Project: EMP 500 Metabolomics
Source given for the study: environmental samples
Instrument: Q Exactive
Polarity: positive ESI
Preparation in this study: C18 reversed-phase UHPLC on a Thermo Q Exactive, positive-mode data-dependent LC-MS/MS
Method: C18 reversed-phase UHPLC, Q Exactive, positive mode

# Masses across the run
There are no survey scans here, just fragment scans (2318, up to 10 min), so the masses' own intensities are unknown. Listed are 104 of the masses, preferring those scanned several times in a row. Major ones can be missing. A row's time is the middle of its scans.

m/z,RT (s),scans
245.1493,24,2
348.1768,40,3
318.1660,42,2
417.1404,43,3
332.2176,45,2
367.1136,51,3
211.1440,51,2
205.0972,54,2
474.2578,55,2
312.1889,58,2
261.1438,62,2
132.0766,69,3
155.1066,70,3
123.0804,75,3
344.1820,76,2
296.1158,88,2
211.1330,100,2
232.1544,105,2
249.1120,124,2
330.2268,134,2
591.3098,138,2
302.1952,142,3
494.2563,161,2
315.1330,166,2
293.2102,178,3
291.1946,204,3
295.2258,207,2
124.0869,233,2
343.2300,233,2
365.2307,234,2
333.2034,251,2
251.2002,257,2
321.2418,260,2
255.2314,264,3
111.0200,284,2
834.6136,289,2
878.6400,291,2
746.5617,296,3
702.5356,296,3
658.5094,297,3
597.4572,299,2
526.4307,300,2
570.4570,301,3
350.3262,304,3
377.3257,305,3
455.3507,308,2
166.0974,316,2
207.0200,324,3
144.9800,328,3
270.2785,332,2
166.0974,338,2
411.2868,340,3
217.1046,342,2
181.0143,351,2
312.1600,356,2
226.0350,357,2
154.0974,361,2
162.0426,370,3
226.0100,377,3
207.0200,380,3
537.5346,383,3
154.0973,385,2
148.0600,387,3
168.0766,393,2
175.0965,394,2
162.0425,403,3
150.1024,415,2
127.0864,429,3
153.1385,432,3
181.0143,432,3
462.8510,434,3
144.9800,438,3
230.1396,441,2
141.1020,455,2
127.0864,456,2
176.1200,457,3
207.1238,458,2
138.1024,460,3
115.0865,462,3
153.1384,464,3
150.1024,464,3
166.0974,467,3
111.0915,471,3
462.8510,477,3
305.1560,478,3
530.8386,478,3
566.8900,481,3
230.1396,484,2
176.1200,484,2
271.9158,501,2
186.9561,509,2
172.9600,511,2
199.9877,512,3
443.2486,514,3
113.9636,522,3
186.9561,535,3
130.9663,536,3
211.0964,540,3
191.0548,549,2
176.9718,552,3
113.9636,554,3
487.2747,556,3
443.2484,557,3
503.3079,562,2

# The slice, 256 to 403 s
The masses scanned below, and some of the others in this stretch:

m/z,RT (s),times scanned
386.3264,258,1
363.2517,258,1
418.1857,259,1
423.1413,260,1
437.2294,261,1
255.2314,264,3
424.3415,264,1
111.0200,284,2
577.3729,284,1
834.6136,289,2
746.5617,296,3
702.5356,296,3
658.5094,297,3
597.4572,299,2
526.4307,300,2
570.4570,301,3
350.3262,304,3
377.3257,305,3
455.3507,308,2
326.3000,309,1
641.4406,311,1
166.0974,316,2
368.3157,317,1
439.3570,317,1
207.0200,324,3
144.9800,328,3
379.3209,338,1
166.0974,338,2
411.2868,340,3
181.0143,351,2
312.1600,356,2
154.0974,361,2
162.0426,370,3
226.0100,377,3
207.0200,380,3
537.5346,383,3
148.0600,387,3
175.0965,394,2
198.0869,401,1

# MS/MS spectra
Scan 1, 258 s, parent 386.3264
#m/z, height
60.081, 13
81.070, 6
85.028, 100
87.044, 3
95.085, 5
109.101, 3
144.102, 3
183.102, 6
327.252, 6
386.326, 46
acylcarnitine; CAR 15:0; C22H43NO4; [M+H]+.
Assigned peaks:
60.081 C3H10N+
81.070 C6H9+
85.028 C4H5O2+
95.085 C7H11+
183.102 C10H15O3+
327.252 C19H35O4+ (C3H9N lost)
386.326 C22H44NO4+ precursor

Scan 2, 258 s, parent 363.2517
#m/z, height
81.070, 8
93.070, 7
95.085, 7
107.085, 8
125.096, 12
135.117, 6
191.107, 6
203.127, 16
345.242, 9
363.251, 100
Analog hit: FA 18:2;O3 | [M+H-2H2O]+ | delta +70.0419 | +C4H6O. That gives C22H35O4+. The link is tentative.
Assigned peaks:
81.070 C6H9+
93.070 C7H9+
95.085 C7H11+
107.085 C8H11+
125.096 C8H13O+
135.117 C10H15+
191.107 C12H15O2+
345.242 C22H33O3+ (H2O lost)
363.251 C22H35O4+ precursor

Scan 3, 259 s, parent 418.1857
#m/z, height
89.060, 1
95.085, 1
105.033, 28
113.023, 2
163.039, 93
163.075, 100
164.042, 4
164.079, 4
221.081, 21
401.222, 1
Tentative composition C22H28NO7+. Another ion of the same compound would help confirm this. (p = 0.83).
Assigned peaks:
105.033 C7H5O+
163.039 C9H7O3+
163.075 C10H11O2+
221.081 C12H13O4+

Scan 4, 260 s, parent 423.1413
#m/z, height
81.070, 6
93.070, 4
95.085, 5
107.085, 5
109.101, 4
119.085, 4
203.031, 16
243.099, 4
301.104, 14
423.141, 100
Tentative composition C22H24NaO7+. (p = 0.85).
Assigned peaks:
81.070 C6H9+
93.070 C7H9+
95.085 C7H11+
107.085 C8H11+
109.101 C8H13+
119.085 C9H11+
203.031 C9H8NaO4+
243.099 C13H16NaO3+
301.104 C15H18NaO5+
423.141 C22H24NaO7+ precursor

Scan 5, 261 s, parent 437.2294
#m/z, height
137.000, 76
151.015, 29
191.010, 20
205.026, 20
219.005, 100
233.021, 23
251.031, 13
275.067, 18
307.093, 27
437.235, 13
Tentative composition C25H34NaO5+. Another ion of the same compound would help confirm this. (p = 0.62).
Assigned peaks:
251.031 C13H8NaO4+
307.093 C17H16NaO4+

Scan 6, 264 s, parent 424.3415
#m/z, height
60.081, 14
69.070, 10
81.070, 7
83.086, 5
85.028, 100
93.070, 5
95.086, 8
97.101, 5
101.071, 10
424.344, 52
The ion is C25H46NO4+. (p = 1.00).
Assigned peaks:
60.081 C3H10N+
69.070 C5H9+
81.070 C6H9+
83.086 C6H11+
85.028 C4H5O2+
93.070 C7H9+
95.086 C7H11+
97.101 C7H13+
424.344 C25H46NO4+ precursor

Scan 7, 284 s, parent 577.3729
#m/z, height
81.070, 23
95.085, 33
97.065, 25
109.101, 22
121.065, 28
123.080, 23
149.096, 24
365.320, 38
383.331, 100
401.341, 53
Tentative composition C33H53O8+. (p = 0.69).
Structure candidates for C33H52O8 [M+H]+, most likely first:
1-Hydroxyvitamin D3 3-glucopyranoside, C=C1C(=CC=C2CCCC3(C)C2CCC3C(C)CCCC(C)C)CC(OC2OC(C(=O)O)C(O)C(O)C2O)CC1O 0.18
none of these 0.82
Assigned peaks:
81.070 C6H9+
95.085 C7H11+
97.065 C6H9O+
109.101 C8H13+
121.065 C8H9O+
123.080 C8H11O+
149.096 C10H13O+
365.320 C27H41+
383.331 C27H43O+
401.341 C27H45O2+

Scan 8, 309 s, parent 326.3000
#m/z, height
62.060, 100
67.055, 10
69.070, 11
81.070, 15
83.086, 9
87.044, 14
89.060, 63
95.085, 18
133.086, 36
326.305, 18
By mass alone: 95.085 C7H11+, 89.060 C4H9O2+, 87.044 C4H7O2+, 83.086 C6H11+, 81.070 C6H9+, 69.070 C5H9+, 67.055 C5H7+, 62.060 C2H8NO+.

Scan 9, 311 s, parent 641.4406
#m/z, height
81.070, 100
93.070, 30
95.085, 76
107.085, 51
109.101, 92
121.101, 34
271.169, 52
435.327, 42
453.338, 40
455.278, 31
The ion is C39H61O7+. (p = 0.94).
Assigned peaks:
81.070 C6H9+
93.070 C7H9+
95.085 C7H11+
107.085 C8H11+
109.101 C8H13+
121.101 C9H13+
271.169 C18H23O2+
435.327 C30H43O2+
453.338 C30H45O3+
455.278 C28H39O5+

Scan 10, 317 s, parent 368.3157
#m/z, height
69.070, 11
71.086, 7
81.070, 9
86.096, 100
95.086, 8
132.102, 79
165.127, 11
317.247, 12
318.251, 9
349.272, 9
[M+H]+ of FA 16:1 amide of leucine, C22H41NO3; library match, given at the level the spectrum supports. The chain is known only by its carbons and double bonds.
Assigned peaks:
69.070 C5H9+
71.086 C5H11+
81.070 C6H9+
86.096 C5H12N+
95.086 C7H11+
132.102 C6H14NO2+
165.127 C11H17O+

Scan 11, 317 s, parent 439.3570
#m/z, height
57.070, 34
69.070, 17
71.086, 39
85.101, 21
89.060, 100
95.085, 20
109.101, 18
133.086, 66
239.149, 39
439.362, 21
The ion is C30H47O2+. (p = 0.97).
Assigned peaks:
57.070 C4H9+
69.070 C5H9+
71.086 C5H11+
85.101 C6H13+
95.085 C7H11+
109.101 C8H13+

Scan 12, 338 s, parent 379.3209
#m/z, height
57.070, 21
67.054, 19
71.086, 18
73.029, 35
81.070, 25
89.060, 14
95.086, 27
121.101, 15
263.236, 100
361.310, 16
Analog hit: FA 18:3;O | [M+H]+ | delta +84.0939 | +C6H12. Ion C24H43O3+, neutral C24H42O3. The scaffold is a hypothesis.
Assigned peaks:
67.054 C5H7+
71.086 C5H11+
81.070 C6H9+
95.086 C7H11+
121.101 C9H13+
263.236 C18H31O+
361.310 C24H41O2+ (H2O lost)

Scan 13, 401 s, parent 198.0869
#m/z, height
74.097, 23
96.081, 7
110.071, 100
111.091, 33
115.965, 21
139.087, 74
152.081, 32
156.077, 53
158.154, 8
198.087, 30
[M+H]+ of C8H11N3O3: N-Acetylhistidine, CC(=O)NC(Cc1cnc[nH]1)C(=O)O. (p = 0.90).
Structure candidates for C8H11N3O3 [M+H]+, most likely first:
N-Acetylhistidine, CC(=O)NC(Cc1cnc[nH]1)C(=O)O 0.90
none of these 0.10
Assigned peaks:
96.081 C6H10N+
110.071 C5H8N3+ histidine immonium
111.091 C6H11N2+ (C2HNO3 lost)
139.087 C7H11N2O+ (CHNO2 lost)
152.081 C7H10N3O+ (CH2O2 lost)
156.077 C6H10N3O2+ (C2H2O lost)
198.087 C8H12N3O3+ precursor

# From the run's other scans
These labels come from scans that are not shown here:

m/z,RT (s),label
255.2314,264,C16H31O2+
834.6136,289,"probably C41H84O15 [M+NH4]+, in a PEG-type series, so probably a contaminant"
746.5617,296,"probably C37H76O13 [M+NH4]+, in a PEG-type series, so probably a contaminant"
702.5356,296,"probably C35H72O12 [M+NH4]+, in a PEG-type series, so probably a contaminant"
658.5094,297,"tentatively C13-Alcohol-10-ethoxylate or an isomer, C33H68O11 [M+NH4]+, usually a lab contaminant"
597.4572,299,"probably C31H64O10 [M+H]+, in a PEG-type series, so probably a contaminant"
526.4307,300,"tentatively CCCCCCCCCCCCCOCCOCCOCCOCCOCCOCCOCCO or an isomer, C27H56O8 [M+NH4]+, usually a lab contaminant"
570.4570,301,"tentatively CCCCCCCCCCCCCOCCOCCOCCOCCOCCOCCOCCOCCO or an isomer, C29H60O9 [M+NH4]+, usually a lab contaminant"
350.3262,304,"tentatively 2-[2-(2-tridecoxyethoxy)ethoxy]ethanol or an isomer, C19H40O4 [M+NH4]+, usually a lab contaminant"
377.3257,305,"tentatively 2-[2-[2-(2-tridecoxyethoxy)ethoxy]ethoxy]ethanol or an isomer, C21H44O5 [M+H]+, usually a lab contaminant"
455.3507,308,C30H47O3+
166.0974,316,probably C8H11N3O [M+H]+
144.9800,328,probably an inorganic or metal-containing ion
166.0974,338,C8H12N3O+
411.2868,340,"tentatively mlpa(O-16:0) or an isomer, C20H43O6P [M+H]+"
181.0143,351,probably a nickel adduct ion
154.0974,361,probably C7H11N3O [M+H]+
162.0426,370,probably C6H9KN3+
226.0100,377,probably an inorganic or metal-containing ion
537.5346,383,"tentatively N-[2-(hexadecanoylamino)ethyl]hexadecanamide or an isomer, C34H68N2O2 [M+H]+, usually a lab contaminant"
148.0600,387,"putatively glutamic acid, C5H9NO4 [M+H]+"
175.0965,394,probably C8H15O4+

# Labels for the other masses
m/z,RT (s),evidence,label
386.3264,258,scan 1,"CAR 15:0, C22H43NO4 [M+H]+"
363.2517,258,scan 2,C22H35O4+
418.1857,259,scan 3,tentatively C22H28NO7+
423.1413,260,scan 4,tentatively C22H24NaO7+
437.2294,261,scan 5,tentatively C25H34NaO5+
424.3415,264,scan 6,C25H46NO4+
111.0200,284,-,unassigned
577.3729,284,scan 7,tentatively C33H53O8+
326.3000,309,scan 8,unassigned
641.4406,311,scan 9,C39H61O7+
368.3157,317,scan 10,"putatively FA 16:1 amide of leucine, C22H41NO3 [M+H]+"
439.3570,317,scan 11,C30H47O2+
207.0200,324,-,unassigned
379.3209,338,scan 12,probably C24H42O3 [M+H]+
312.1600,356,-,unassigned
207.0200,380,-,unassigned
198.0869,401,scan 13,"N-Acetylhistidine, C8H11N3O3 [M+H]+"